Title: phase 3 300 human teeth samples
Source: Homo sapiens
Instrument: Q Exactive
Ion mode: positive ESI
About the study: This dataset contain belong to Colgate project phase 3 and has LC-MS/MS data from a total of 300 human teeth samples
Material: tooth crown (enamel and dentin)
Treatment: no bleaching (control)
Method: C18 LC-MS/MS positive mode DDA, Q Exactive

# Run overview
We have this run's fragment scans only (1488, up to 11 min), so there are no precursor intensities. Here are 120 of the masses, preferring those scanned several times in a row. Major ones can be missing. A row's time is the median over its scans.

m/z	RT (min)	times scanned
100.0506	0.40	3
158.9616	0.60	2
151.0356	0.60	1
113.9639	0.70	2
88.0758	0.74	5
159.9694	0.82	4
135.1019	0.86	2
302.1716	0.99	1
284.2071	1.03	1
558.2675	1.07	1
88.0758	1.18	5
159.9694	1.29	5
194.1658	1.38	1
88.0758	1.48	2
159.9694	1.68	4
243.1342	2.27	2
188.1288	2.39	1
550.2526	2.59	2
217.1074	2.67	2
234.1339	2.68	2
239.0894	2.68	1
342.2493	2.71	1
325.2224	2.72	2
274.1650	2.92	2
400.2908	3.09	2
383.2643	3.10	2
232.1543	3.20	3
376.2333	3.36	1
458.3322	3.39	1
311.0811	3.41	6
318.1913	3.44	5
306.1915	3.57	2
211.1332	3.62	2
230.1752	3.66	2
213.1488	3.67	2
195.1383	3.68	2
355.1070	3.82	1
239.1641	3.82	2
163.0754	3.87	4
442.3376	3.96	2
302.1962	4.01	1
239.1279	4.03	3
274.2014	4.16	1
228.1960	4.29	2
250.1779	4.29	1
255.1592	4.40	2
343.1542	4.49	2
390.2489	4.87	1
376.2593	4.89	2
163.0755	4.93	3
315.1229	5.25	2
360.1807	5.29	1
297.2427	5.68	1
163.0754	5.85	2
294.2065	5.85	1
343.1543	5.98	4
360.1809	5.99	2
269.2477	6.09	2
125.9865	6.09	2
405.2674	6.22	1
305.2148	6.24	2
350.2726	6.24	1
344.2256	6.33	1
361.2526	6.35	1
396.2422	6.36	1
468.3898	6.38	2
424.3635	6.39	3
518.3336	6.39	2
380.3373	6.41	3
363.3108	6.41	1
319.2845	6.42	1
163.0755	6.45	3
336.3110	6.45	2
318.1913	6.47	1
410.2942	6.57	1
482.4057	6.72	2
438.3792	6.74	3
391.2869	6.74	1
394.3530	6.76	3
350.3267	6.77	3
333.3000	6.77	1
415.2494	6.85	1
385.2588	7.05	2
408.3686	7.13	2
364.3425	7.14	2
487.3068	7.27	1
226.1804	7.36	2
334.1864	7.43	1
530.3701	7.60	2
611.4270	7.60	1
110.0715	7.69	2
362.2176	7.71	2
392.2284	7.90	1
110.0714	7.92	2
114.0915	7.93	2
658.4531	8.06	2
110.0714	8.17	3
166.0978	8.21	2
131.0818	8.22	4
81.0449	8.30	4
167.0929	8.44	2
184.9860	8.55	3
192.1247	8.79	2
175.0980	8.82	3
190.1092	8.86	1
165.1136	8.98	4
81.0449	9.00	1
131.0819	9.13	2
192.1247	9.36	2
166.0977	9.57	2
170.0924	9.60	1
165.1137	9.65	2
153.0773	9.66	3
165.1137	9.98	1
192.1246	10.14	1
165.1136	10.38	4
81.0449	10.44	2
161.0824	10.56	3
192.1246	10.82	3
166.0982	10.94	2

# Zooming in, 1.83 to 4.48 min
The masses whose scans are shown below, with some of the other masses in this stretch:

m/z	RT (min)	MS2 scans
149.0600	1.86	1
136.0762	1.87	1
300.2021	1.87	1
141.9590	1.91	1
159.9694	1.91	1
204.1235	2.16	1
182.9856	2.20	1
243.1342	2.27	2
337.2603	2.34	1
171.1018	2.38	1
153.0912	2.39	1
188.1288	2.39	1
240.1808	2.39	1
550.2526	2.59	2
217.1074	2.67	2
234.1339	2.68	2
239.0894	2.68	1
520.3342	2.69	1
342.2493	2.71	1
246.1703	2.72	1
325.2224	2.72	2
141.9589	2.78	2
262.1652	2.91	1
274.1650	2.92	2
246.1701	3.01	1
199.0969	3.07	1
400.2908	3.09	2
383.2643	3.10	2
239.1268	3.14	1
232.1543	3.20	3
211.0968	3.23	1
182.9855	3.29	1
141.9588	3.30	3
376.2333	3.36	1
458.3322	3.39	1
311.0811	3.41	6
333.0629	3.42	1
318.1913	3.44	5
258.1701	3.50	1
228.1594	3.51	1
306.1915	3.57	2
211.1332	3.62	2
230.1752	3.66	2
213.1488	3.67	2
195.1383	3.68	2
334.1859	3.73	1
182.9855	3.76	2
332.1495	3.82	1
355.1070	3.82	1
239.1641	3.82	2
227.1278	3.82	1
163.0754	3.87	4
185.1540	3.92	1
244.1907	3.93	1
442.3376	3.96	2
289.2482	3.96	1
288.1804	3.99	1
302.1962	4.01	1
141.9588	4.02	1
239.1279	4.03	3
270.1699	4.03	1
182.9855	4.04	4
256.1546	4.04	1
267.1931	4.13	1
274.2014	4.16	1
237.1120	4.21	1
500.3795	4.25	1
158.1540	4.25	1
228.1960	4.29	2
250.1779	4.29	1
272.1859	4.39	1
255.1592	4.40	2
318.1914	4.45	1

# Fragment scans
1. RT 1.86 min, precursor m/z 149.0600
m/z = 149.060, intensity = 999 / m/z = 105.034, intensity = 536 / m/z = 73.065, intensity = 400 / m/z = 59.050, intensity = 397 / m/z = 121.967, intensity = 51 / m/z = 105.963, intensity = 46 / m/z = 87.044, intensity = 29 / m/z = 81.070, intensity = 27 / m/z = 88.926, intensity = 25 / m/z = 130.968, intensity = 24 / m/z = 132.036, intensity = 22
The ion is C9H9O2+.

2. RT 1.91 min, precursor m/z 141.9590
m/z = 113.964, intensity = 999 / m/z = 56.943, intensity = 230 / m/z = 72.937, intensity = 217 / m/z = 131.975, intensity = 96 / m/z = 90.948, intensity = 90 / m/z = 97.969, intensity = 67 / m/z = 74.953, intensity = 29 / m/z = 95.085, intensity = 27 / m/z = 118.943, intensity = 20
Likely inorganic or metal-containing ion. Estimated probability 0.80.

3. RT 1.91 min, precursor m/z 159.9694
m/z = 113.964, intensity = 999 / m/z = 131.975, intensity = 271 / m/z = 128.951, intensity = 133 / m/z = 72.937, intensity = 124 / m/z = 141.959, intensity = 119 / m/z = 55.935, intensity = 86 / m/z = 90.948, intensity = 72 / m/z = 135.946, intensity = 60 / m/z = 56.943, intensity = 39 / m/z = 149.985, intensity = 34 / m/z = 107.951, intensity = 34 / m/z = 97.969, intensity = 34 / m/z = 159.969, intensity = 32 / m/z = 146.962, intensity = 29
Likely inorganic or metal-containing ion. Estimated probability 0.80.

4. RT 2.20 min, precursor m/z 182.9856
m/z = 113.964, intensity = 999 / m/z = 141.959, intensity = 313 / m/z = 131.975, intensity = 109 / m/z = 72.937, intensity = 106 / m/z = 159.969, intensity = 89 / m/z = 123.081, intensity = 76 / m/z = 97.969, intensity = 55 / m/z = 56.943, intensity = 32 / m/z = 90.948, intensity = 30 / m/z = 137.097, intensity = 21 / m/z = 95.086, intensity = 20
Likely inorganic or metal-containing ion. Estimated probability 0.80.

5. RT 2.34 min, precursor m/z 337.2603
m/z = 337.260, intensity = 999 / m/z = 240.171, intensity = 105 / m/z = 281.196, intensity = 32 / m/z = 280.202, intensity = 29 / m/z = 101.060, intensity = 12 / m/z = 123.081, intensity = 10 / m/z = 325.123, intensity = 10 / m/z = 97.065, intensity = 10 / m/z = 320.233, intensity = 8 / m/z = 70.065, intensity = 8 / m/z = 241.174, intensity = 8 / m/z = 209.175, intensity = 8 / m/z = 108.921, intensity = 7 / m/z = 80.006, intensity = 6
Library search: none. No formula scored well. By mass alone: 123.081 C8H11O+, 101.060 C5H9O2+, 97.065 C6H9O+, 70.065 C4H8N+.

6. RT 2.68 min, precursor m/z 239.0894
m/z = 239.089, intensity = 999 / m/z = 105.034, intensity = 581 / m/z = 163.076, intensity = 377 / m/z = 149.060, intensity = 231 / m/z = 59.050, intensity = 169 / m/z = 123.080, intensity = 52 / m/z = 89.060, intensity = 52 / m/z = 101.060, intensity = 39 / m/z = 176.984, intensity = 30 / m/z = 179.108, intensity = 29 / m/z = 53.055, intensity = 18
Tentatively Lactone G (AA-DEG), O=C1CCCCC(=O)OCCOCCO1 (C10H16O5, [M+Na]+). This ion alone may not settle the call. Estimated probability 0.58.
Assigned peaks: 59.050 C3H7O+ | 89.060 C4H9O2+ | 101.060 C5H9O2+ | 105.034 C7H5O+ | 123.080 C8H11O+ | 149.060 C9H9O2+ | 163.076 C10H11O2+ | 239.089 C10H16NaO5+ precursor

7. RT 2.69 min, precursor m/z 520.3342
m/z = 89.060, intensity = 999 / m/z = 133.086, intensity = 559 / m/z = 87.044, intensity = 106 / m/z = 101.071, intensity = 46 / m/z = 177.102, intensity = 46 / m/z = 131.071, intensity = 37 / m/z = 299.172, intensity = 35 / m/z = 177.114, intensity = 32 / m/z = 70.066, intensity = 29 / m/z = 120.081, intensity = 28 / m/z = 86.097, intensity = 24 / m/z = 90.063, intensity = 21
C22H46O12, [M+NH4]+: undecaethylene glycol or an isomer (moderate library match). OCCOCCOCCOCCOCCOCCOCCOCCOCCOCCOCCO. Class: Organic oxygen compounds > Organooxygen compounds.
Assigned peaks: 87.044 C4H7O2+ | 89.060 C4H9O2+ | 131.071 C6H11O3+ | 133.086 C6H13O3+

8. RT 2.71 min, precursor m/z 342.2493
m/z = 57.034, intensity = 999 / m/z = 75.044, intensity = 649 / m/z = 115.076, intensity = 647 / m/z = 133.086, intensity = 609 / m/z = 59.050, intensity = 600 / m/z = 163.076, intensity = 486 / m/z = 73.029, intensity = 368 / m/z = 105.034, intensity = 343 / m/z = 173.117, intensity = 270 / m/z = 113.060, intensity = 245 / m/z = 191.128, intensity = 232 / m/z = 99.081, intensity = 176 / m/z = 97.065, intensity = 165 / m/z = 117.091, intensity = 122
C15H36NO7+; most likely C15H32O7 as [M+NH4]+. No structure assigned. Estimated probability 0.96.
Possible structures for C15H32O7 [M+NH4]+ (probability): CC(O)COCC(COCC(C)OCC(C)O)OCC(C)O, p=10% | other, p=90%
Assigned peaks: 57.034 C3H5O+ | 59.050 C3H7O+ | 73.029 C3H5O2+ | 75.044 C3H7O2+ | 97.065 C6H9O+ | 99.081 C6H11O+ | 105.034 C7H5O+ | 113.060 C6H9O2+ | 115.076 C6H11O2+ | 117.091 C6H13O2+ | 133.086 C6H13O3+ | 163.076 C10H11O2+ | 173.117 C9H17O3+

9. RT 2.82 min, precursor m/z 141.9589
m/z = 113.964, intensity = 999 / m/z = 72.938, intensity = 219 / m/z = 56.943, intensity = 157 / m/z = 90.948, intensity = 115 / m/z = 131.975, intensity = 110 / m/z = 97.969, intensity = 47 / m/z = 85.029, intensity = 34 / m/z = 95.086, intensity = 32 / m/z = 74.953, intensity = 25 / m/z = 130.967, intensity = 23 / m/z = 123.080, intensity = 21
Likely inorganic or metal-containing ion. Estimated probability 0.80.

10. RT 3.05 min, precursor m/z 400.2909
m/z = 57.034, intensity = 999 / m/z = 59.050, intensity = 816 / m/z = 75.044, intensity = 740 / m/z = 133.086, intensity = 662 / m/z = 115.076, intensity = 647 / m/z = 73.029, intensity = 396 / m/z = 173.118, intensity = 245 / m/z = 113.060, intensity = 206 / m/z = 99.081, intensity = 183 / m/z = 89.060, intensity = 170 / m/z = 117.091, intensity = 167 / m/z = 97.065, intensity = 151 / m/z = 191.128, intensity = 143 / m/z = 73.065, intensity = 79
C18H42NO8+; most likely C18H38O8 as [M+NH4]+. No structure assigned. Estimated probability 0.98. Class: Organooxygen compounds.
Assigned peaks: 57.034 C3H5O+ | 59.050 C3H7O+ | 73.029 C3H5O2+ | 73.065 C4H9O+ | 75.044 C3H7O2+ | 89.060 C4H9O2+ | 97.065 C6H9O+ | 99.081 C6H11O+ | 113.060 C6H9O2+ | 115.076 C6H11O2+ | 117.091 C6H13O2+ | 133.086 C6H13O3+ | 173.118 C9H17O3+ | 191.128 C9H19O4+

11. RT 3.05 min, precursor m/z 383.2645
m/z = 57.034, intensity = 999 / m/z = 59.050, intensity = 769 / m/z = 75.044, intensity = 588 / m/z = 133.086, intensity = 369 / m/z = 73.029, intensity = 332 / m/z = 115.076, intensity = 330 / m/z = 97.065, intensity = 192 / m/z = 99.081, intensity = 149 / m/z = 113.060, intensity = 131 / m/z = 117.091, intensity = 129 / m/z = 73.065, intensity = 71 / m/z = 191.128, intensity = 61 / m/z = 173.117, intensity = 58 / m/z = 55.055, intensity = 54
Appears at about the same time as scan 10, and the two masses fit one molecule, C18H38O8, as [M+NH4]+ there and [M+H]+ here. So this ion is probably C18H39O8+.
Assigned peaks: 55.055 C4H7+ | 57.034 C3H5O+ | 59.050 C3H7O+ | 73.029 C3H5O2+ | 73.065 C4H9O+ | 75.044 C3H7O2+ | 97.065 C6H9O+ | 99.081 C6H11O+ | 113.060 C6H9O2+ | 115.076 C6H11O2+ | 117.091 C6H13O2+ | 133.086 C6H13O3+ | 173.117 C9H17O3+ | 191.128 C9H19O4+

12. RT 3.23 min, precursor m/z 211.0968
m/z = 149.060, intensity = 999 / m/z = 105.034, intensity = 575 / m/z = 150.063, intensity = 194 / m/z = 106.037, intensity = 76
Likely 2-(2-Hydroxyethoxy)ethyl benzoate, O=C(OCCOCCO)c1ccccc1 (C11H14O4, [M+H]+). Estimated probability 0.76. Class: Benzene and substituted derivatives.
Possible structures for C11H14O4 [M+H]+ (probability): 2-(2-Hydroxyethoxy)ethyl benzoate, O=C(OCCOCCO)c1ccccc1, p=76% | other, p=24%
Assigned peaks: 105.034 C7H5O+ benzoyl | 149.060 C9H9O2+ (piece *CCOC(=O)c1ccccc1)

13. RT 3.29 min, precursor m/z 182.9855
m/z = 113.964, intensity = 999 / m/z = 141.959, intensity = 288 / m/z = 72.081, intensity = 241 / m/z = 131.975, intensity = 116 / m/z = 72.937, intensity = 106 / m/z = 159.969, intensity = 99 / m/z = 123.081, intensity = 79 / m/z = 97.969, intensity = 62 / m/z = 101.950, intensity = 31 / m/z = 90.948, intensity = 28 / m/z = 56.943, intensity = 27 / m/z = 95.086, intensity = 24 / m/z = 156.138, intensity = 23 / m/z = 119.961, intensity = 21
Reads as iron adduct ion (FeC5H7N2O2+). Estimated probability 0.82.

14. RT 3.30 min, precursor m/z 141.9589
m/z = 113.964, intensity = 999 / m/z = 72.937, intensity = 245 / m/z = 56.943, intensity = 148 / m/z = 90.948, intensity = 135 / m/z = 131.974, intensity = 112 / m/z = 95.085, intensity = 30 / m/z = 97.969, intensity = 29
Likely inorganic or metal-containing ion. Estimated probability 0.80.

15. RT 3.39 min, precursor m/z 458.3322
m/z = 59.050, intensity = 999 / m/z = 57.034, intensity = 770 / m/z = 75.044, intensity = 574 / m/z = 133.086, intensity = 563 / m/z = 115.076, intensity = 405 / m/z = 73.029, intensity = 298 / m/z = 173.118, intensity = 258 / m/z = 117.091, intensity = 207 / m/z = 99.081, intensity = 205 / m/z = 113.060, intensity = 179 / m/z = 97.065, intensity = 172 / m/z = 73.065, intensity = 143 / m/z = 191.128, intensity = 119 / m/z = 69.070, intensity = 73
C21H48NO9+; most likely C21H44O9 as [M+NH4]+. No structure assigned. Estimated probability 0.99. Class: Organooxygen compounds.
Possible structures for C21H44O9 [M+NH4]+ (probability): CC(O)COC(C)COCC(COCC(C)OCC(C)O)OCC(C)OCC(C)O, p=18% | CC(CO)OCC(C)OCC(C)OCC(C)OCC(C)OCC(C)OCC(O)CO, p=9% | CC(O)COC(CO)COC(C)COC(C)COC(C)COC(C)COC(C)CO (in silico), p=5% | other, p=68%
Assigned peaks: 57.034 C3H5O+ | 59.050 C3H7O+ | 69.070 C5H9+ | 73.029 C3H5O2+ | 73.065 C4H9O+ | 75.044 C3H7O2+ | 97.065 C6H9O+ | 99.081 C6H11O+ | 113.060 C6H9O2+ | 115.076 C6H11O2+ | 117.091 C6H13O2+ | 133.086 C6H13O3+ | 173.118 C9H17O3+ | 191.128 C9H19O4+

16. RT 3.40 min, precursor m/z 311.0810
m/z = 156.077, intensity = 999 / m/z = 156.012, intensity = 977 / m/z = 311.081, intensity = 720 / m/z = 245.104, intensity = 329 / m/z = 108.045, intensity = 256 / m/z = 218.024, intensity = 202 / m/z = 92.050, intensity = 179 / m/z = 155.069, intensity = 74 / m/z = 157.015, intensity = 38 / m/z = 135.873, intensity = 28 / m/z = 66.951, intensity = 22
Putatively Sulfadimethoxine (C12H14N4O4S, [M+H]+): COc1cc(NS(=O)(=O)c2ccc(N)cc2)nc(OC)n1. Compound class: Benzenoids / Benzene and substituted derivatives.
Assigned peaks: 92.050 C6H6N+ (piece *c1ccc(N)cc1) | 108.045 C6H6NO+ | 156.012 C6H6NO2S+ (piece *S(=O)(=O)c1ccc(N)cc1) | 156.077 C6H10N3O2+ (piece *Nc1cc(OC)nc(OC)n1) | 218.024 C6H8N3O4S+ (piece *S(=O)(=O)Nc1cc(OC)nc(OC)n1) | 245.104 C12H13N4O2+ | 311.081 C12H15N4O4S+ precursor

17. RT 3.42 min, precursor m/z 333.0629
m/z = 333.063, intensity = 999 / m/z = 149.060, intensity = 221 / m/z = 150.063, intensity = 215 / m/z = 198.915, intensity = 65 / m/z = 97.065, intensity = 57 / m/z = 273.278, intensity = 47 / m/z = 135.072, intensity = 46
Appears at about the same time as scan 16, and together they fit one molecule, C12H14N4O4S, as [M+H]+ there and [M+Na]+ here. Likely Sulfadimethoxine, COc1cc(NS(=O)(=O)c2ccc(N)cc2)nc(OC)n1 (C12H14N4O4S, [M+Na]+). Estimated probability 0.74. Class: Benzene and substituted derivatives. This ion alone may not settle the call.
Assigned peaks: 97.065 C6H9O+ | 149.060 C9H9O2+ | 150.063 C5H9N3NaO+ | 333.063 C12H14N4NaO4S+ precursor

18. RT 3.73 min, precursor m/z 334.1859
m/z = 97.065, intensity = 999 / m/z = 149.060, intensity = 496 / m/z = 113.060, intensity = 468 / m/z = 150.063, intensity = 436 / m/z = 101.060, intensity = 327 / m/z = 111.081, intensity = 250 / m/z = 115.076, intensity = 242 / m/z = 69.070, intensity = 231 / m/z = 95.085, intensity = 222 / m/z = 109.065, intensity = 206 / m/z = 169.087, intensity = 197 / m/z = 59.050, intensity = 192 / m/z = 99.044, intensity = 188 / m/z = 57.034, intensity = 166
C15H28NO7+; most likely C15H24O7 as [M+NH4]+. No structure assigned. Estimated probability 0.89.
Possible structures for C15H24O7 [M+NH4]+ (probability): CC1(C)OCC(C2OC(C)(C)OC2C2OC(C)(C)OC2=O)O1, p=11% | other, p=89%
Assigned peaks: 57.034 C3H5O+ | 59.050 C3H7O+ | 69.070 C5H9+ | 95.085 C7H11+ | 97.065 C6H9O+ | 99.044 C5H7O2+ | 101.060 C5H9O2+ | 109.065 C7H9O+ | 111.081 C7H11O+ | 113.060 C6H9O2+ | 115.076 C6H11O2+ | 149.060 C9H9O2+ | 169.087 C9H13O3+

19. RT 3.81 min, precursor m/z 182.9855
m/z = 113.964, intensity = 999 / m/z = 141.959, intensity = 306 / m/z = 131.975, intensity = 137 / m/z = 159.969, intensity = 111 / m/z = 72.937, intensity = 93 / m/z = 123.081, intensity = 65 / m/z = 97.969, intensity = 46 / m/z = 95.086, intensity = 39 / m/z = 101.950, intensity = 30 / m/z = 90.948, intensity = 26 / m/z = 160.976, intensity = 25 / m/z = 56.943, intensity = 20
Likely inorganic or metal-containing ion. Estimated probability 0.80.

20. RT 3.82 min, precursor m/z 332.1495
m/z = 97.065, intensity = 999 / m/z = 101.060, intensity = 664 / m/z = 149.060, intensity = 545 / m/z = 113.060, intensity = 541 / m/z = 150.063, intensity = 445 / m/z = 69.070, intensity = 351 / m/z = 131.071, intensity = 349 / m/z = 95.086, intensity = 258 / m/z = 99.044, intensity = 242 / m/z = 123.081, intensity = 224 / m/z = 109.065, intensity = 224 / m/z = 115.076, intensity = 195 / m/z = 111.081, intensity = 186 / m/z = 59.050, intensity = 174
Ion formula probably C18H22NO5+. Estimated probability 0.59.
Assigned peaks: 59.050 C3H7O+ | 69.070 C5H9+ | 95.086 C7H11+ | 97.065 C6H9O+ | 99.044 C5H7O2+ | 101.060 C5H9O2+ | 109.065 C7H9O+ | 111.081 C7H11O+ | 113.060 C6H9O2+ | 115.076 C6H11O2+ | 123.081 C8H11O+ | 131.071 C6H11O3+ | 149.060 C9H9O2+

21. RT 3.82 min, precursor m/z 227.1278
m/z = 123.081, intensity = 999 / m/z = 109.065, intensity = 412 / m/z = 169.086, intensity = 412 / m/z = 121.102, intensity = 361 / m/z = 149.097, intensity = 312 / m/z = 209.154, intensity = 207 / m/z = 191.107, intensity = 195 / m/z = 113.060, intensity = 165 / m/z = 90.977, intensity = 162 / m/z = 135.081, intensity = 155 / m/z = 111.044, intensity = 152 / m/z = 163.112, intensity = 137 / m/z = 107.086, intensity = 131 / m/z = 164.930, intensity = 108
C12H19O4+; most likely C12H18O4 as [M+H]+. No structure assigned. Estimated probability 0.82.
Assigned peaks: 107.086 C8H11+ | 109.065 C7H9O+ | 111.044 C6H7O2+ | 113.060 C6H9O2+ | 121.102 C9H13+ | 123.081 C8H11O+ | 135.081 C9H11O+ | 149.097 C10H13O+ | 163.112 C11H15O+ | 169.086 C9H13O3+ | 191.107 C12H15O2+

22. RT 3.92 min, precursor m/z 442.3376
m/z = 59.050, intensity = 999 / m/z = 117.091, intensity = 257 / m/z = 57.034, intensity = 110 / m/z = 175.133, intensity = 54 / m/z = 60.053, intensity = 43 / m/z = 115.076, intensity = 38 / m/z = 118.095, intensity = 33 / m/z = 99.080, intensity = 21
Likely PPG (7), CC(O)COC(C)COC(C)COC(C)COC(C)COC(C)COC(C)CO (C21H44O8, [M+NH4]+). Estimated probability 0.85. Class: Organooxygen compounds.
Possible structures for C21H44O8 [M+NH4]+ (probability): PPG (7), CC(O)COC(C)COC(C)COC(C)COC(C)COC(C)COC(C)CO, p=85% | CC(O)COCC(C)OCC(C)OCC(C)OCC(C)OCC(C)OCC(C)O, p=3% | other, p=12%
Assigned peaks: 57.034 C3H5O+ | 59.050 C3H7O+ | 117.091 C6H13O2+ | 175.133 C9H19O3+

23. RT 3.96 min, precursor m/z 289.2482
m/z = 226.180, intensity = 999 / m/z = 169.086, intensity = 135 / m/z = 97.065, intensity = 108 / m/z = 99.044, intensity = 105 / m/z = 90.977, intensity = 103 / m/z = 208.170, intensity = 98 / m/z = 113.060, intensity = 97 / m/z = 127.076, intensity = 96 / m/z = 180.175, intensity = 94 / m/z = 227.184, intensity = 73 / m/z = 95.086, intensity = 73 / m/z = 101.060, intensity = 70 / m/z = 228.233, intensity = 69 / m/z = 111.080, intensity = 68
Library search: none. Candidate ion formulas, none certain: C15H33N2O3+ 0.15. By mass alone: 111.080 C7H11O+, 101.060 C5H9O2+.

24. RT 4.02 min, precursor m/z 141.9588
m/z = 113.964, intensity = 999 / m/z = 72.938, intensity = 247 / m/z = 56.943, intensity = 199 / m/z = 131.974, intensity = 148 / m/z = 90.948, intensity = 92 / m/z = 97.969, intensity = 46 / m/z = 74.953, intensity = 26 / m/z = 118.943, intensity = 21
Likely inorganic or metal-containing ion. Estimated probability 0.80.

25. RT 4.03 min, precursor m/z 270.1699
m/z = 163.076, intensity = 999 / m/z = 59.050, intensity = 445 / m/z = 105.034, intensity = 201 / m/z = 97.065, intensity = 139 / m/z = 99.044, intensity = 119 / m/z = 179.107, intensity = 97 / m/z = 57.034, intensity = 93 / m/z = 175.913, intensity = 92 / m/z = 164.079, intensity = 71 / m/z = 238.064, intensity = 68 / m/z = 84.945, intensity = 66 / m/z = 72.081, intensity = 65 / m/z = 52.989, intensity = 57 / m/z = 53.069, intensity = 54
Ion formula probably C14H24NO4+. Much of the strong signal is not assigned to this ion.

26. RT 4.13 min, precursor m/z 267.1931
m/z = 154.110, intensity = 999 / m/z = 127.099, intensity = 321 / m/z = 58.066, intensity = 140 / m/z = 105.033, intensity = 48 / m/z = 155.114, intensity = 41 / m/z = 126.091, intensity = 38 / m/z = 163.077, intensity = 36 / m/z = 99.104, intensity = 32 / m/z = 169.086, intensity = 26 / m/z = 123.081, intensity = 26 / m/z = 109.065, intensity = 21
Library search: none. No formula scored well. By mass alone: 58.066 C3H8N+.

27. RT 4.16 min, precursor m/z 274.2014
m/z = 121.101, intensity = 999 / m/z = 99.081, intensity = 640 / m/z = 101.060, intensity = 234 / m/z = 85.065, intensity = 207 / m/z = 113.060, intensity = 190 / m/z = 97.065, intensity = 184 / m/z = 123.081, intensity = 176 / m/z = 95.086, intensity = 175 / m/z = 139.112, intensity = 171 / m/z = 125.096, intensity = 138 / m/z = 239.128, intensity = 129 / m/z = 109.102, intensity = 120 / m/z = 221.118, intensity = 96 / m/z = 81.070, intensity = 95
C14H28NO4+; most likely C14H24O4 as [M+NH4]+. No structure assigned. Estimated probability 0.85.
Assigned peaks: 81.070 C6H9+ | 85.065 C5H9O+ | 95.086 C7H11+ | 97.065 C6H9O+ | 99.081 C6H11O+ | 101.060 C5H9O2+ | 109.102 C8H13+ | 113.060 C6H9O2+ | 121.101 C9H13+ | 123.081 C8H11O+ | 125.096 C8H13O+ | 139.112 C9H15O+

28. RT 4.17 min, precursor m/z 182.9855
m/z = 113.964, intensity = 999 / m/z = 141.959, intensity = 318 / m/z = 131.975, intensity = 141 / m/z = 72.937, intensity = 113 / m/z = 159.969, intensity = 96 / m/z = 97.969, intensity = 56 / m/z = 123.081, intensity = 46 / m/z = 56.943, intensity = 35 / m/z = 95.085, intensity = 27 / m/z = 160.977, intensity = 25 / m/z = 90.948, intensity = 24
Likely inorganic or metal-containing ion. Estimated probability 0.80.

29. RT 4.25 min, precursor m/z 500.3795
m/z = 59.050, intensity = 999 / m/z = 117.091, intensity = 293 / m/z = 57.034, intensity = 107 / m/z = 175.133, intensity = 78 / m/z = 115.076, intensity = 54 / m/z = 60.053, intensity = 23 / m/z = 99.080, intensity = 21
Likely PPG (8), CC(O)COC(C)COC(C)COC(C)COC(C)COC(C)COC(C)COC(C)CO (C24H50O9, [M+NH4]+). Estimated probability 0.72. Class: Organooxygen compounds.
Possible structures for C24H50O9 [M+NH4]+ (probability): PPG (8), CC(O)COC(C)COC(C)COC(C)COC(C)COC(C)COC(C)COC(C)CO, p=72% | CC(O)COC(C)COC(C)COC(C)COCC(C)OCC(C)OCC(C)OCC(C)O, p=6% | other, p=22%
Assigned peaks: 57.034 C3H5O+ | 59.050 C3H7O+ | 115.076 C6H11O2+ | 117.091 C6H13O2+ | 175.133 C9H19O3+

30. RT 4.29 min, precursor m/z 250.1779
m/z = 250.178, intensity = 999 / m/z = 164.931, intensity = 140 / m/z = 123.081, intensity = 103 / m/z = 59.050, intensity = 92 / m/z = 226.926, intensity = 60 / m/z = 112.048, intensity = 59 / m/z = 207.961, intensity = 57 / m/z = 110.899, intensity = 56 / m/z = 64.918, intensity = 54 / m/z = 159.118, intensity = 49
The ion is C13H25NNaO2+. This ion alone may not settle the call.

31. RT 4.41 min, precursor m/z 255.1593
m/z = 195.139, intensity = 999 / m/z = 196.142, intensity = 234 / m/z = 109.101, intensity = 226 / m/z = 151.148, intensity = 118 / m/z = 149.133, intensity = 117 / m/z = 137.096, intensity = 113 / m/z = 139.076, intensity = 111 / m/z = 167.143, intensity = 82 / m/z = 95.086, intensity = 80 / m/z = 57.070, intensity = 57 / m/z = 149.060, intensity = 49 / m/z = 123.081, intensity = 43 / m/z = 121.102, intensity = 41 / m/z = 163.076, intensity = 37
C14H23O4+; most likely C14H22O4 as [M+H]+. No structure assigned. Estimated probability 0.89.
Assigned peaks: 57.070 C4H9+ | 95.086 C7H11+ | 109.101 C8H13+ | 121.102 C9H13+ | 123.081 C8H11O+ | 137.096 C9H13O+ | 139.076 C8H11O2+ | 149.133 C11H17+ | 151.148 C11H19+ | 167.143 C11H19O+ | 195.139 C12H19O2+

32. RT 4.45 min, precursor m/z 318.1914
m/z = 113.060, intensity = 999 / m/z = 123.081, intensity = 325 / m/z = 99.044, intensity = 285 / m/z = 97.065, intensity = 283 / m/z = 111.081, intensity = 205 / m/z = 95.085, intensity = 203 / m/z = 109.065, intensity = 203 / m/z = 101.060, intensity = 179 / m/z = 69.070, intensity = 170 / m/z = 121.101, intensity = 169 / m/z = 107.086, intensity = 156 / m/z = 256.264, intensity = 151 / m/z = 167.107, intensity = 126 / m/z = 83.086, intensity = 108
Ion formula probably C15H28NO6+. Estimated probability 0.84.
Assigned peaks: 69.070 C5H9+ | 83.086 C6H11+ | 95.085 C7H11+ | 97.065 C6H9O+ | 99.044 C5H7O2+ | 101.060 C5H9O2+ | 107.086 C8H11+ | 109.065 C7H9O+ | 111.081 C7H11O+ | 113.060 C6H9O2+ | 121.101 C9H13+ | 123.081 C8H11O+ | 167.107 C10H15O2+

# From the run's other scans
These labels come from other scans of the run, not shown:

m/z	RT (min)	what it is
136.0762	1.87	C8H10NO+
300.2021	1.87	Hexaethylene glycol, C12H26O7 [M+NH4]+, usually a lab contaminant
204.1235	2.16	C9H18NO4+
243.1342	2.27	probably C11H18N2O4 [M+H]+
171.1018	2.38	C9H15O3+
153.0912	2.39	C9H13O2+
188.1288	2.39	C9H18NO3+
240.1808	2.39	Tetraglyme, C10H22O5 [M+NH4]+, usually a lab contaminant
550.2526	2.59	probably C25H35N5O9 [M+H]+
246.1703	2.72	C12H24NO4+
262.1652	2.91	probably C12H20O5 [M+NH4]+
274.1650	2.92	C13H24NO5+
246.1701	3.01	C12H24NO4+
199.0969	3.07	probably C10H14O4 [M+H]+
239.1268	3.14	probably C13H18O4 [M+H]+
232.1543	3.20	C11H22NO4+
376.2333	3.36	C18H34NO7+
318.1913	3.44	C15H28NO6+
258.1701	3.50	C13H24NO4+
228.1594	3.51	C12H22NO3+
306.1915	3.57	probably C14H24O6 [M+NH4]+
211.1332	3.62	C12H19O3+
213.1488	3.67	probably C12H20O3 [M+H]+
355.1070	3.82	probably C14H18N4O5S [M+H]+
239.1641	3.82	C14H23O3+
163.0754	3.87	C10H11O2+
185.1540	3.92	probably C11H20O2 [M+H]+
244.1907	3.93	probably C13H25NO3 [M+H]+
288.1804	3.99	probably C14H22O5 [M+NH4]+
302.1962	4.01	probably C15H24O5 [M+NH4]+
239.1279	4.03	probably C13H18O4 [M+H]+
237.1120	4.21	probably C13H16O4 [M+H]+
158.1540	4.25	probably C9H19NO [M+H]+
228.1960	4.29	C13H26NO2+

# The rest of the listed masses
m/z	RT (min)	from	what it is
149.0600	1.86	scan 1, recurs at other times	probably C9H9O2+ (perhaps background, or a peak's tail)
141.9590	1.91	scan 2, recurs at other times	probably an inorganic or metal-containing ion (perhaps background, or a peak's tail)
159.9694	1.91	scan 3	probably an inorganic or metal-containing ion
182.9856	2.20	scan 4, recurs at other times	probably an inorganic or metal-containing ion (perhaps background, or a peak's tail)
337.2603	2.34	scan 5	unlabelled
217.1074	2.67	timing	probably [M+H]+ of the molecule that gives 239.0894 (tentatively Lactone G (AA-DEG)), usually a lab contaminant
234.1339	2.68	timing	probably [M+NH4]+ of the molecule that gives 239.0894 (tentatively Lactone G (AA-DEG)), usually a lab contaminant
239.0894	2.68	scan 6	tentatively Lactone G (AA-DEG), C10H16O5 [M+Na]+, usually a lab contaminant
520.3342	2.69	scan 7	tentatively undecaethylene glycol or an isomer, C22H46O12 [M+NH4]+, usually a lab contaminant
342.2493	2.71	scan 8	probably C15H32O7 [M+NH4]+
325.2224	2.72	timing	probably [M+H]+ of the molecule that gives 342.2493 (C15H32O7)
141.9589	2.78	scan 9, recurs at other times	probably an inorganic or metal-containing ion (perhaps background, or a peak's tail)
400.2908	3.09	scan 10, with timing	probably [M+NH4]+ of the molecule that gives 383.2643 (C18H38O8)
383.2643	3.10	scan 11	probably C18H38O8 [M+H]+
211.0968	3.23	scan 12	likely 2-(2-Hydroxyethoxy)ethyl benzoate, C11H14O4 [M+H]+, usually a lab contaminant
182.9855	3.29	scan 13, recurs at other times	probably an iron adduct ion (perhaps background, or a peak's tail)
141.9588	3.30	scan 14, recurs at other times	probably an inorganic or metal-containing ion (perhaps background, or a peak's tail)
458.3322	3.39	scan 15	probably C21H44O9 [M+NH4]+
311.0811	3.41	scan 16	putatively Sulfadimethoxine, C12H14N4O4S [M+H]+, often an added standard
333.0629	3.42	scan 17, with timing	probably [M+Na]+ of the molecule that gives 311.0811 (putatively Sulfadimethoxine), often an added standard
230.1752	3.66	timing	probably [M+NH4]+ of the molecule that gives 213.1488 (C12H20O3)
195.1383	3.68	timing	probably [M+H-H2O]+ of the molecule that gives 213.1488 (C12H20O3)
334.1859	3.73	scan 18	probably C15H24O7 [M+NH4]+
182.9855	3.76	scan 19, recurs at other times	probably an inorganic or metal-containing ion (perhaps background, or a peak's tail)
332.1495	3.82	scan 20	tentatively C18H22NO5+
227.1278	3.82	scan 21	probably C12H18O4 [M+H]+
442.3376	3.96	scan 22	likely PPG (7), C21H44O8 [M+NH4]+, usually a lab contaminant
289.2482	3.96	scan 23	unlabelled
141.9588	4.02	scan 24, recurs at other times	probably an inorganic or metal-containing ion (perhaps background, or a peak's tail)
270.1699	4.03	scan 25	tentatively C14H24NO4+ (the spectrum may be mixed)
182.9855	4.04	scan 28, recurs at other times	probably an inorganic or metal-containing ion (perhaps background, or a peak's tail)
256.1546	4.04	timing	probably [M+NH4]+ of the molecule that gives 239.1279 (C13H18O4)
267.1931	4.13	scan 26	unlabelled
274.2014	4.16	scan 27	probably C14H24O4 [M+NH4]+
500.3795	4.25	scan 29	likely PPG (8), C24H50O9 [M+NH4]+, usually a lab contaminant
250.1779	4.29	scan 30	probably C13H25NNaO2+
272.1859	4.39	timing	probably [M+NH4]+ of the molecule that gives 255.1592 (C14H22O4)
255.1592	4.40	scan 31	probably C14H22O4 [M+H]+
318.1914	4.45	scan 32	tentatively C15H28NO6+

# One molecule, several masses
- At 2.68 min, 3 masses probably come from one molecule, tentatively Lactone G (AA-DEG) (C10H16O5), usually a lab contaminant: 239.0894 [M+Na]+, 217.1074 [M+H]+ and 234.1339 [M+NH4]+.
- At 2.71 min, 2 masses probably come from one molecule, C15H32O7: 342.2493 [M+NH4]+ and 325.2224 [M+H]+.
- At 3.10 min, 2 masses probably come from one molecule, C18H38O8: 383.2643 [M+H]+ and 400.2908 [M+NH4]+.
- At 3.41 min, 2 masses probably come from one molecule, putatively Sulfadimethoxine (C12H14N4O4S), often an added standard: 311.0811 [M+H]+ and 333.0629 [M+Na]+.
- At 3.67 min, 3 masses probably come from one molecule, C12H20O3: 213.1488 [M+H]+, 230.1752 [M+NH4]+ and 195.1383 [M+H-H2O]+.
- At 4.03 min, 2 masses probably come from one molecule, C13H18O4: 239.1279 [M+H]+ and 256.1546 [M+NH4]+.
- At 4.40 min, 2 masses probably come from one molecule, C14H22O4: 255.1592 [M+H]+ and 272.1859 [M+NH4]+.